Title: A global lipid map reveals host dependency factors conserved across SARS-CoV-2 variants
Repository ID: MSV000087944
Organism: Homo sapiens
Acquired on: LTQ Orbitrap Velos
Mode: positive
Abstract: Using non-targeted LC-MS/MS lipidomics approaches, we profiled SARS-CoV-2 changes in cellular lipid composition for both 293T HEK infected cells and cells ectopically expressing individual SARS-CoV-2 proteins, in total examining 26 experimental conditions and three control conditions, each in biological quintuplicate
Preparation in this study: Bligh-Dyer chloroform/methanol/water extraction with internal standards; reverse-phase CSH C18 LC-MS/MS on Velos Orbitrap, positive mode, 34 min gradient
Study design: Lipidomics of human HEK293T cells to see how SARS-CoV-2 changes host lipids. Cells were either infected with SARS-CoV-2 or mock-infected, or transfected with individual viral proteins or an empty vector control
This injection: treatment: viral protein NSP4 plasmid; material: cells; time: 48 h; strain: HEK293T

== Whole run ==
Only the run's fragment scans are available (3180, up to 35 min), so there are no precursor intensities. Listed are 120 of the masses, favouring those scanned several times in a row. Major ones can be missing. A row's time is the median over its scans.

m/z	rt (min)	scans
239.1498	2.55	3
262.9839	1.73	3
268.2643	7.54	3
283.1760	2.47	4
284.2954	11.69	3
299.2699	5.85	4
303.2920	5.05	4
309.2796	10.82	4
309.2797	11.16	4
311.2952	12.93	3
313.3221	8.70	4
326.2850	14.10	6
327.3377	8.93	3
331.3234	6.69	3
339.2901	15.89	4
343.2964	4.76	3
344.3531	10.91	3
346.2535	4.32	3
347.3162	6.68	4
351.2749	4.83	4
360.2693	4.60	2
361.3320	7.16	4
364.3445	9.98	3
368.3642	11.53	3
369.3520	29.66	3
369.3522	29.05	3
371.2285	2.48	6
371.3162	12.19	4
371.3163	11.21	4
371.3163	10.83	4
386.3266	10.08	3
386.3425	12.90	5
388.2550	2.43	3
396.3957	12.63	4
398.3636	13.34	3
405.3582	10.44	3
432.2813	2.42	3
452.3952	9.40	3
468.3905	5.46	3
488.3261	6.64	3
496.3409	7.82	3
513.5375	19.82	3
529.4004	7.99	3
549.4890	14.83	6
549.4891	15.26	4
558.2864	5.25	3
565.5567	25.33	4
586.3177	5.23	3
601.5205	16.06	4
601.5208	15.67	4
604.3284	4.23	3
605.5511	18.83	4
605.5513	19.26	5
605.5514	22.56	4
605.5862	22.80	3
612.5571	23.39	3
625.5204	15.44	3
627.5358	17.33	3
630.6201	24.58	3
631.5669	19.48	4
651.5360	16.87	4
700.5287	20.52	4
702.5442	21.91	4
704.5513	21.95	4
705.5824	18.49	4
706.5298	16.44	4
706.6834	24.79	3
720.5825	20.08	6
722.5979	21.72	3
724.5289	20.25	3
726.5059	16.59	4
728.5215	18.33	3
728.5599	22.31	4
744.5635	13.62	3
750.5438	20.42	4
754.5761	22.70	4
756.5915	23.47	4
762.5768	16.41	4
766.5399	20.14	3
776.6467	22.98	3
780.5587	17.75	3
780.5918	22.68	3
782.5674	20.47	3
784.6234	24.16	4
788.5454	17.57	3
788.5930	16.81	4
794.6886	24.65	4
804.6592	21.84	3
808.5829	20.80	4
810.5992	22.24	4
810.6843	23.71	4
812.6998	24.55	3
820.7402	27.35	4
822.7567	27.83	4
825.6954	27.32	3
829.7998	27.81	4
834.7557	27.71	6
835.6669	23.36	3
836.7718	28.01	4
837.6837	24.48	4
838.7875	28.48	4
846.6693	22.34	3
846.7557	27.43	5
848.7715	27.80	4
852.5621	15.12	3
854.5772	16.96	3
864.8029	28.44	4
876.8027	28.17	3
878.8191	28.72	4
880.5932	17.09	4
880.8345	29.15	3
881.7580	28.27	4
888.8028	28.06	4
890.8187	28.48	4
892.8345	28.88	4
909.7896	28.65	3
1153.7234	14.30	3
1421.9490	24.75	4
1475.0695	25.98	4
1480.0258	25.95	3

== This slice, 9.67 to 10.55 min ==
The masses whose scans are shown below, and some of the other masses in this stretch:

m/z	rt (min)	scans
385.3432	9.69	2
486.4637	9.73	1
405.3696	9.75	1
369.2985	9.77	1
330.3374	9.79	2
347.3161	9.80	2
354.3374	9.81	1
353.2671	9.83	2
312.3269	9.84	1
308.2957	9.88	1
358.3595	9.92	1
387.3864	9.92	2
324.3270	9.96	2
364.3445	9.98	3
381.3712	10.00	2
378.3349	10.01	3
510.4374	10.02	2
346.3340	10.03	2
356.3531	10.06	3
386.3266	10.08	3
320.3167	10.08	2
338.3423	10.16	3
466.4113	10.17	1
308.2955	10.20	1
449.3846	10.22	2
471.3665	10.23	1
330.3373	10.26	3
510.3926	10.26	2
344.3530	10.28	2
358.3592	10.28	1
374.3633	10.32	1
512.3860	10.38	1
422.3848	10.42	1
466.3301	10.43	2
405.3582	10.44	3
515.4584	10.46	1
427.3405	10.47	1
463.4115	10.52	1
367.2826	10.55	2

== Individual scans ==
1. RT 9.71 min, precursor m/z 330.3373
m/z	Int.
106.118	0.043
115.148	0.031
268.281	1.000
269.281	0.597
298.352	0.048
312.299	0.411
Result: Ion formula probably C20H44NO2+. A better scan would help confirm this. Some main peaks are unassigned, so the spectrum may be mixed.

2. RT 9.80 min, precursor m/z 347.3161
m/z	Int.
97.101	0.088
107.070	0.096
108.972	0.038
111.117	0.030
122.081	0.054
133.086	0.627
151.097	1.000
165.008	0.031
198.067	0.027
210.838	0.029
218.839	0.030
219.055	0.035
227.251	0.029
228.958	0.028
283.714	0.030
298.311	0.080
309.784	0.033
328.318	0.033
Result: [M+H]+ of C20H42O4; a weak lead is 2-[2-(2-tetradecoxyethoxy)ethoxy]ethanol, CCCCCCCCCCCCCCOCCOCCOCCO or something close to it. Estimated probability 0.52. Class: Organooxygen compounds.
Peak assignments: 97.101 = C7H13+; 107.070 = C4H11O3+; 151.097 = C6H15O4+
Possible structures for C20H42O4 [M+H]+ (probability): 0.40 2-[2-(2-tetradecoxyethoxy)ethoxy]ethanol, CCCCCCCCCCCCCCOCCOCCOCCO; 0.60 not listed

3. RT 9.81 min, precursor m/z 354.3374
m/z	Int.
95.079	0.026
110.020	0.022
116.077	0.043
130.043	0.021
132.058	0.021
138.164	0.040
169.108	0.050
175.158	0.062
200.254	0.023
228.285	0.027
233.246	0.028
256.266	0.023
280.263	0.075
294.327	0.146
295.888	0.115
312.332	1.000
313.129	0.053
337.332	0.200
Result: Ion formula probably C22H44NO2+. Some main peaks are unassigned, so the spectrum may be mixed.

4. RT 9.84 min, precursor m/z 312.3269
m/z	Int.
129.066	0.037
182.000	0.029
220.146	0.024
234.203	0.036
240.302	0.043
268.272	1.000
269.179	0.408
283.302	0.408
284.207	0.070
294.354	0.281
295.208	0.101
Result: Ion formula probably C20H42NO+. A better scan would help confirm this. Some main peaks are unassigned, so the spectrum may be mixed.

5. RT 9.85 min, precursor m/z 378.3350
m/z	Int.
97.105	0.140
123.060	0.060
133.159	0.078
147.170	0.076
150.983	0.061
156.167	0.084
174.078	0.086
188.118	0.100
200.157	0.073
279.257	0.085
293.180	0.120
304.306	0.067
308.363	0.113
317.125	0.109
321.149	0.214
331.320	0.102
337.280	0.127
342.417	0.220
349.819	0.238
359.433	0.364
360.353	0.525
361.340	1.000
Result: Ion formula C22H45NNaO2+; adduct and structure open. This ion alone may not settle the call. Some main peaks are unassigned, so the spectrum may be mixed.

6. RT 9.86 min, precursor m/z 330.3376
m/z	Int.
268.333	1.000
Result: Ion formula probably C20H44NO2+.

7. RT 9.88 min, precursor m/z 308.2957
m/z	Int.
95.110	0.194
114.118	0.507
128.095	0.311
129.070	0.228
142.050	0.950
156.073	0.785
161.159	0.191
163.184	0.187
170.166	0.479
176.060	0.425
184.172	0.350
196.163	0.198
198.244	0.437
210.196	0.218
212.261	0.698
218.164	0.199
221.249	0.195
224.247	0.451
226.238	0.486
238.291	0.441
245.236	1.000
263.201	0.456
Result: Ion formula probably C20H38NO+. A better scan would help confirm this. Some main peaks are unassigned, so the spectrum may be mixed.

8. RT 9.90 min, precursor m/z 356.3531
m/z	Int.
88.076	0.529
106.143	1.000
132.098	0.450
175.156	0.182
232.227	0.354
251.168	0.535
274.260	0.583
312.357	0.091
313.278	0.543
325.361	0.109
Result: Likely formula C22H45NO2 ([M+H]+, ion C22H46NO2+).

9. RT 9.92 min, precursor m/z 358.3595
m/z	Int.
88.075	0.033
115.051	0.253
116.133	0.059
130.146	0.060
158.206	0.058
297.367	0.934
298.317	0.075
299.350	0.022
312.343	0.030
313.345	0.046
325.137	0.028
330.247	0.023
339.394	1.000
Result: Ion formula probably C22H46NO2+. What was isolated is the M+2 isotope of that ion.

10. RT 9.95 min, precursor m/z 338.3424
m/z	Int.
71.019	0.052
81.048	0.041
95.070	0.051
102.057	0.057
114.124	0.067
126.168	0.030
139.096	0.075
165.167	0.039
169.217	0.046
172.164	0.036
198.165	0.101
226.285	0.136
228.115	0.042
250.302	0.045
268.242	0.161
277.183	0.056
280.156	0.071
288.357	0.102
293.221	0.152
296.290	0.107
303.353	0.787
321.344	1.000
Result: Ion formula C22H44NO+; adduct and structure open. A better scan would help confirm this. Some main peaks are unassigned, so the spectrum may be mixed.

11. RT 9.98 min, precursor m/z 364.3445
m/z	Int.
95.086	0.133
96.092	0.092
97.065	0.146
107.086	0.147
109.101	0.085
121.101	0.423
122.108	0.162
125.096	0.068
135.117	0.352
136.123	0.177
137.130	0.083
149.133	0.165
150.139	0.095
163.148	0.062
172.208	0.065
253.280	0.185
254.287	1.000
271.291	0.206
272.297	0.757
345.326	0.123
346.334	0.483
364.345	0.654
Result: Neutral losses: H2O to 346.334. Small ions: 163.148 C12H19+, 149.133 C11H17+, 135.117 C10H15+, 125.096 C8H13O+, 121.101 C9H13+, 109.101 C8H13+, 107.086 C8H11+, 97.065 C6H9O+, 95.086 C7H11+.

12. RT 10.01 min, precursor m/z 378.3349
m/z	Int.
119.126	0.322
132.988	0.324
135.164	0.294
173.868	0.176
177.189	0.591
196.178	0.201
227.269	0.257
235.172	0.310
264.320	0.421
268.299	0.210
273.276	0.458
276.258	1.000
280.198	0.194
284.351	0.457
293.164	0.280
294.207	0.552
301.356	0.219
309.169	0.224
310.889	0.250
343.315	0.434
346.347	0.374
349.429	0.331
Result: Ion formula probably C22H45NNaO2+. This ion alone may not settle the call. Some main peaks are unassigned, so the spectrum may be mixed.

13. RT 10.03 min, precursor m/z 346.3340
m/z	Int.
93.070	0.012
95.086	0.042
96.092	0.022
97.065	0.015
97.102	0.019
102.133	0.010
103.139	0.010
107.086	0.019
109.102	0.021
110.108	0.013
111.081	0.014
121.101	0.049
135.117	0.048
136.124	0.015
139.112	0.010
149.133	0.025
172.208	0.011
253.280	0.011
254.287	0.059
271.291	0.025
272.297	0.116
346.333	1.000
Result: Small ions: 139.112 C9H15O+, 135.117 C10H15+, 121.101 C9H13+, 111.081 C7H11O+, 109.102 C8H13+, 107.086 C8H11+, 97.065 C6H9O+, 95.086 C7H11+, 93.070 C7H9+.

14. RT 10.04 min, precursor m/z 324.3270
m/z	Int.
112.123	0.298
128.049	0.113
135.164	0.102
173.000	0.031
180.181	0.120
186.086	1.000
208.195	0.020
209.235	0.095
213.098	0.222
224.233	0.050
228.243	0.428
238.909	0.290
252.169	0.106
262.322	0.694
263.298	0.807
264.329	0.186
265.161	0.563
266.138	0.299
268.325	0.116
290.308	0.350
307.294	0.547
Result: Ion formula probably C21H42NO+. A better scan would help confirm this. Some main peaks are unassigned, so the spectrum may be mixed.

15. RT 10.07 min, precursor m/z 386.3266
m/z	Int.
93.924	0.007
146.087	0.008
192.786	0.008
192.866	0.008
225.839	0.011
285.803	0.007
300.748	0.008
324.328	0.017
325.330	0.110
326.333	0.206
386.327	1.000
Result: Ion formula probably C22H44NO4+. A better scan would help confirm this.

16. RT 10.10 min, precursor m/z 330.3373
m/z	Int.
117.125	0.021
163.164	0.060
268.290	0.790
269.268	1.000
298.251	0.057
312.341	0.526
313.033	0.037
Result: Ion formula probably C20H44NO2+. Some main peaks are unassigned, so the spectrum may be mixed.

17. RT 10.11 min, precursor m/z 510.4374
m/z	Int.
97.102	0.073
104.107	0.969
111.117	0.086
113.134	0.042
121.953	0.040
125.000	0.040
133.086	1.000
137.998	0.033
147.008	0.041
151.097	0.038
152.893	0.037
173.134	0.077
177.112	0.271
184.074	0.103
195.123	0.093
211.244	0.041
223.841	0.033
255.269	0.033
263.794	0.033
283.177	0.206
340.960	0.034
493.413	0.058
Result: Ion formula C27H60NO7+; adduct and structure open. Estimated probability 0.95.
Peak assignments: 97.102 = C7H13+; 111.117 = C8H15+; 113.134 = C8H17+; 195.123 = C8H19O5+; 283.177 = C12H27O7+

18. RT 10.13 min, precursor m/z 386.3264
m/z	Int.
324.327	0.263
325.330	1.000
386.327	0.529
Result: Ion formula probably C22H44NO4+. Some main peaks are unassigned, so the spectrum may be mixed.

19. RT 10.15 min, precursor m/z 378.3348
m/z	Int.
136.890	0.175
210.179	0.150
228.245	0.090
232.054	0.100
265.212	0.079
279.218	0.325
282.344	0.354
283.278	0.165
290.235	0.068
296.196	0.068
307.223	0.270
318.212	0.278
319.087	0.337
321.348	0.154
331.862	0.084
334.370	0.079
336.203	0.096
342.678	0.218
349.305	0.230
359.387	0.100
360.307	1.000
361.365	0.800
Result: Ion formula probably C22H45NNaO2+. This ion alone may not settle the call. Some main peaks are unassigned, so the spectrum may be mixed.

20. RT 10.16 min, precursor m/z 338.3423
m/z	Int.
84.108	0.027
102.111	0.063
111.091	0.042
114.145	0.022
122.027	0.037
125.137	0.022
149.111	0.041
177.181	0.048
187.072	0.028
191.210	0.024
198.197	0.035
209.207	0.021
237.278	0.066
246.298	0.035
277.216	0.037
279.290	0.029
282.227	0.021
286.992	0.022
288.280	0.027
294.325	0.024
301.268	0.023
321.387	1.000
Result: Ion formula C22H44NO+; adduct and structure open. A better scan would help confirm this. Some main peaks are unassigned, so the spectrum may be mixed.

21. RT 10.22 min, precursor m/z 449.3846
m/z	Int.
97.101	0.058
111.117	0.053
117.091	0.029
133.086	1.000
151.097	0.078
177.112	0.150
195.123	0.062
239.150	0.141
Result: Likely formula C25H52O6 ([M+H]+, ion C25H53O6+). Estimated probability 0.98. Class: Organooxygen compounds.
Peak assignments: 97.101 = C7H13+; 111.117 = C8H15+; 151.097 = C6H15O4+; 195.123 = C8H19O5+; 239.150 = C10H23O6+
Possible structures for C25H52O6 [M+H]+ (probability): 0.47 CCCCCCCCCCCCCCCOCCOCCOCCOCCOCCO; 0.08 CC(C)CCCC(C)CCCC(C)CCOCCOCCOCCOCCOCCO; 0.45 not listed

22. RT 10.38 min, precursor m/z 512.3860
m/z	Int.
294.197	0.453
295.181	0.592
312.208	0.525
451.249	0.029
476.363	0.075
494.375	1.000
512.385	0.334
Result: Ion formula probably C31H50N3O3+. Estimated probability 0.63.
Peak assignments: 294.197 = C19H24N3+; 295.181 = C19H23N2O+; 312.208 = C19H26N3O+; 476.363 = C31H46N3O+ (loss of 2 H2O); 494.375 = C31H48N3O2+ (loss of H2O); 512.385 = C31H50N3O3+ precursor

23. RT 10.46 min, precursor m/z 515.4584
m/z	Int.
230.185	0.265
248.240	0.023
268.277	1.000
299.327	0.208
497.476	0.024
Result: Ranked ion formulas (unconfirmed): C33H59N2O2+, score 0.17.

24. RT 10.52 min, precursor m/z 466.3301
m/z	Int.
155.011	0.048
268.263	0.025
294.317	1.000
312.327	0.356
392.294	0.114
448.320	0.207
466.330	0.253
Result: Likely formula C23H48NO6P ([M+H]+, ion C23H49NO6P+). Estimated probability 0.98. Class: Glycerophospholipids.
Peak assignments: 155.011 = C3H8O5P+; 294.317 = C20H40N+; 312.327 = C20H42NO+; 392.294 = C20H43NO4P+ (loss of C3H6O2); 448.320 = C23H47NO5P+ (loss of H2O); 466.330 = C23H49NO6P+ precursor

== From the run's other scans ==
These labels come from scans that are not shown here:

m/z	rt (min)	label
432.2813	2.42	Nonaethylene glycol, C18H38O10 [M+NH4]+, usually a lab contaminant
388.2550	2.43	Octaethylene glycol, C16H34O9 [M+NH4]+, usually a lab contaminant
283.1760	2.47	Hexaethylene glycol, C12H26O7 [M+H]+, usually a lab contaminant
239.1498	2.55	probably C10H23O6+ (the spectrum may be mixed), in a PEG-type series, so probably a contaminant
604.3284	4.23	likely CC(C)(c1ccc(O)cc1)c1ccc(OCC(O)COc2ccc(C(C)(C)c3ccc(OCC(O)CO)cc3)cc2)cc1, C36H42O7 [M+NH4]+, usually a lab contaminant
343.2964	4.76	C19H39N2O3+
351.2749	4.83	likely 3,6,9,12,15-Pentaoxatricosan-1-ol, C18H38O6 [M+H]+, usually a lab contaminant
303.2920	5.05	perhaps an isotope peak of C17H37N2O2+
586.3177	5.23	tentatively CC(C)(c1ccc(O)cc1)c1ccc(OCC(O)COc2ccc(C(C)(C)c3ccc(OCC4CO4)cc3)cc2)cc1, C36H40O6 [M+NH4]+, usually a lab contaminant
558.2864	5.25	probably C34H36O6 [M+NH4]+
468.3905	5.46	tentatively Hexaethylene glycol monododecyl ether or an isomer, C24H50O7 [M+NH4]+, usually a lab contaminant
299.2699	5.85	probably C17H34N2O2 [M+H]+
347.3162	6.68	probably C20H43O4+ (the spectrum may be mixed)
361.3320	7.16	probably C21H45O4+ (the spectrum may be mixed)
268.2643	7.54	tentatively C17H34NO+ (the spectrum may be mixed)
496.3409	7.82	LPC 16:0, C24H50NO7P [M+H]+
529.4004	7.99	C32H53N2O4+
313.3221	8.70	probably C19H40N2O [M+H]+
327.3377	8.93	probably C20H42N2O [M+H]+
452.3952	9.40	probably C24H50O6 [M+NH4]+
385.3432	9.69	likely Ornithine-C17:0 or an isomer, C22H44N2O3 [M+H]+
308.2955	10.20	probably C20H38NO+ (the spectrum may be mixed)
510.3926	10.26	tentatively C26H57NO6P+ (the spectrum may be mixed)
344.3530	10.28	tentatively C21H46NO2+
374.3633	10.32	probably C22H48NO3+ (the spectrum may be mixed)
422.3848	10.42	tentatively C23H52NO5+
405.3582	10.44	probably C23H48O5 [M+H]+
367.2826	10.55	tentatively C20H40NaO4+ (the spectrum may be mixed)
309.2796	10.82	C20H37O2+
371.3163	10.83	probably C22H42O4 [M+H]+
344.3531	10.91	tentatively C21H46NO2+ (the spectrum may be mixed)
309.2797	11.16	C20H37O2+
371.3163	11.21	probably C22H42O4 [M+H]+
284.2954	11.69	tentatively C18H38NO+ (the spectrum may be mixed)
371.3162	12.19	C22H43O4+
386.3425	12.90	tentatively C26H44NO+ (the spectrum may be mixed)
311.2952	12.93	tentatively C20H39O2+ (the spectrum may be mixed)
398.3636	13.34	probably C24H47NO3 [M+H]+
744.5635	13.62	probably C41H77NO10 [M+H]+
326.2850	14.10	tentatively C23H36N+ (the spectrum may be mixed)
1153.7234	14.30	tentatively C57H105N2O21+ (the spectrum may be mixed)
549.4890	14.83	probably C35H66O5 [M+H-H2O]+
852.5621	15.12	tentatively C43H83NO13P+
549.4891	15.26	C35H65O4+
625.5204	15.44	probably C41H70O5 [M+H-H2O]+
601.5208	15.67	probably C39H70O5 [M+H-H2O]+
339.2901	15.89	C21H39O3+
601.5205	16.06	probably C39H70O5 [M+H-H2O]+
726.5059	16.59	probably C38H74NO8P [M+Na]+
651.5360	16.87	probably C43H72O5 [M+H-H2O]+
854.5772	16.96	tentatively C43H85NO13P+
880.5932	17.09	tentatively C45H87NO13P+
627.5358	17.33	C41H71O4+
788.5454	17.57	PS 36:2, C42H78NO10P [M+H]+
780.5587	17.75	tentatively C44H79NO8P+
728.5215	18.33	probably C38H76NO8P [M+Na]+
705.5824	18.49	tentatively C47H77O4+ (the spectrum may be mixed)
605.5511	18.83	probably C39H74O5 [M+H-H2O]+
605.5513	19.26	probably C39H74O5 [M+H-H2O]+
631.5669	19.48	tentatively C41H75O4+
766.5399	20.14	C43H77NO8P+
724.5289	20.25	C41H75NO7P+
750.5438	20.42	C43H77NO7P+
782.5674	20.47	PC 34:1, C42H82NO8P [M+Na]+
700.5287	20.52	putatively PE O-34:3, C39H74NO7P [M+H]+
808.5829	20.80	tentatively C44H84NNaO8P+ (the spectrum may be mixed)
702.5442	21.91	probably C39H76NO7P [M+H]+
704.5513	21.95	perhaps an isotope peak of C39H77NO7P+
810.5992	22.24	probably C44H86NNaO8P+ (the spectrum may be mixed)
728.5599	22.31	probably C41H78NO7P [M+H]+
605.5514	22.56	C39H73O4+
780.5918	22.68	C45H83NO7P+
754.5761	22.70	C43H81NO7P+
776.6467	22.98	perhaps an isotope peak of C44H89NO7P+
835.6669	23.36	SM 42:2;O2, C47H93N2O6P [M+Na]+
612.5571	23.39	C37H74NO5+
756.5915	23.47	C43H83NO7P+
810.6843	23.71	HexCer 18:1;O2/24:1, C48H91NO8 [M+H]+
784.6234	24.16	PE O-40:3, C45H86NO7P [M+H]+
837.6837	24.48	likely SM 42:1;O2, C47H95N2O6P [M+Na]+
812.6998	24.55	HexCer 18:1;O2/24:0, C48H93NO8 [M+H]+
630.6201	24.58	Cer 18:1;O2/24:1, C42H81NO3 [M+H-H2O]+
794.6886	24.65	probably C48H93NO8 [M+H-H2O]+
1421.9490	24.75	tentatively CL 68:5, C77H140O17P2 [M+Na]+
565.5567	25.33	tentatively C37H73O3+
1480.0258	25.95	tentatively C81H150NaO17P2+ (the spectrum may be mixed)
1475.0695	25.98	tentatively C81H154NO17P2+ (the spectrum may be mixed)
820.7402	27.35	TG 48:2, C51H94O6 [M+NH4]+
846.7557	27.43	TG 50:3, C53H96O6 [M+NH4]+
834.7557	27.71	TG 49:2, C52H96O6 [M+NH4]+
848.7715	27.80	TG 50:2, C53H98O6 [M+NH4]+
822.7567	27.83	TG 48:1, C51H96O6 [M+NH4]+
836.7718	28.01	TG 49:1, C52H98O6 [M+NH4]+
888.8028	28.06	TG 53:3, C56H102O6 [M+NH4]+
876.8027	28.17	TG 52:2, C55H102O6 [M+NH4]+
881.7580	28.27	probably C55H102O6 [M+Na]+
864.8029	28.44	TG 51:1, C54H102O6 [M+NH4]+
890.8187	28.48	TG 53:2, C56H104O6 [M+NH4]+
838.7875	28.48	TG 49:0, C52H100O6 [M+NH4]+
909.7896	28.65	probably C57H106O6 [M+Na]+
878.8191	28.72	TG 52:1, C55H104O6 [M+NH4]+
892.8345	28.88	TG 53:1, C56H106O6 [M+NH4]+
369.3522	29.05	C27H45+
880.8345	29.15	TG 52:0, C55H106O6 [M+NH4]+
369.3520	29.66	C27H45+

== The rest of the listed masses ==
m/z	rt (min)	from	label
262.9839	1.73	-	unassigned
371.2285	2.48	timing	probably [M+H]+ of the molecule that gives 388.2550 (Octaethylene glycol), usually a lab contaminant
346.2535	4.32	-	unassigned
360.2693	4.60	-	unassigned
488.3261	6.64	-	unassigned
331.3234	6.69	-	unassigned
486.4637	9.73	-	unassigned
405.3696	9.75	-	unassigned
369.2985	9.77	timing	probably [M+Na]+ of the molecule that gives 347.3161 (tentatively 2-[2-(2-tetradecoxyethoxy)ethoxy]ethanol or an isomer), usually a lab contaminant
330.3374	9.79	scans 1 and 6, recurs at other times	tentatively C20H44NO2+ (the spectrum may be mixed) (perhaps background, or a peak's tail)
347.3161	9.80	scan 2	tentatively 2-[2-(2-tetradecoxyethoxy)ethoxy]ethanol or an isomer, C20H42O4 [M+H]+, usually a lab contaminant
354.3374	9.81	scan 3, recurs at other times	tentatively C22H44NO2+ (the spectrum may be mixed) (perhaps background, or a peak's tail)
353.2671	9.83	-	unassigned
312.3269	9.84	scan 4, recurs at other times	tentatively C20H42NO+ (the spectrum may be mixed) (perhaps background, or a peak's tail)
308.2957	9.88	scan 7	tentatively C20H38NO+ (the spectrum may be mixed)
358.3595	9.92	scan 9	perhaps an isotope peak of C22H46NO2+
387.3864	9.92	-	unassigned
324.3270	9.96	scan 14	tentatively C21H42NO+ (the spectrum may be mixed)
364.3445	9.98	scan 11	unassigned
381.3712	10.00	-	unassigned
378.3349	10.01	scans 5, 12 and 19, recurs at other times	probably C22H45NNaO2+ (the spectrum may be mixed) (perhaps background, or a peak's tail)
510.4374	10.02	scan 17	C27H60NO7+
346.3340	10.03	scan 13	unassigned
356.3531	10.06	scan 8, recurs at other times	probably C22H45NO2 [M+H]+ (perhaps background, or a peak's tail)
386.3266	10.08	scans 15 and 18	tentatively C22H44NO4+
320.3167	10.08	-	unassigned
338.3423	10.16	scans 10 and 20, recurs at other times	probably C22H44NO+ (the spectrum may be mixed) (perhaps background, or a peak's tail)
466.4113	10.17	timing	probably [M+NH4]+ of the molecule that gives 449.3846 (C25H52O6)
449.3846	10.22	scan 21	probably C25H52O6 [M+H]+
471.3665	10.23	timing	probably [M+Na]+ of the molecule that gives 449.3846 (C25H52O6)
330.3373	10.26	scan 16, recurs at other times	tentatively C20H44NO2+ (the spectrum may be mixed) (perhaps background, or a peak's tail)
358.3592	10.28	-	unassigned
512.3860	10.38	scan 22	tentatively C31H50N3O3+
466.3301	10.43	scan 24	probably C23H48NO6P [M+H]+
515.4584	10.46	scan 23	unassigned
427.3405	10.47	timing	probably [M+Na]+ of the molecule that gives 405.3582 (C23H48O5)
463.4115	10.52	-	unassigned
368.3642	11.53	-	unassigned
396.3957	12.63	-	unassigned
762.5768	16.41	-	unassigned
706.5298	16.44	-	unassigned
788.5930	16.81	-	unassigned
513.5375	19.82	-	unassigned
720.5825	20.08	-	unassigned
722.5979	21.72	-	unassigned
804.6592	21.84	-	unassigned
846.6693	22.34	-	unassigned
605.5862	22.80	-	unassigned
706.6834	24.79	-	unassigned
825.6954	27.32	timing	probably [M+Na]+ of the molecule that gives 820.7402 (TG 48:2)
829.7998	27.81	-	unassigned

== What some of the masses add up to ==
- At 2.43 min, 2 masses probably come from one molecule, Octaethylene glycol (C16H34O9), usually a lab contaminant: 388.2550 [M+NH4]+ and 371.2285 [M+H]+.
- At 9.80 min, 2 masses probably come from one molecule, tentatively 2-[2-(2-tetradecoxyethoxy)ethoxy]ethanol or an isomer (C20H42O4), usually a lab contaminant: 347.3161 [M+H]+ and 369.2985 [M+Na]+.
- At 10.22 min, 3 masses probably come from one molecule, C25H52O6: 449.3846 [M+H]+, 471.3665 [M+Na]+ and 466.4113 [M+NH4]+.
- At 10.44 min, 2 masses probably come from one molecule, C23H48O5: 405.3582 [M+H]+ and 427.3405 [M+Na]+.
- At 27.35 min, 2 masses probably come from one molecule, TG 48:2 (C51H94O6): 820.7402 [M+NH4]+ and 825.6954 [M+Na]+.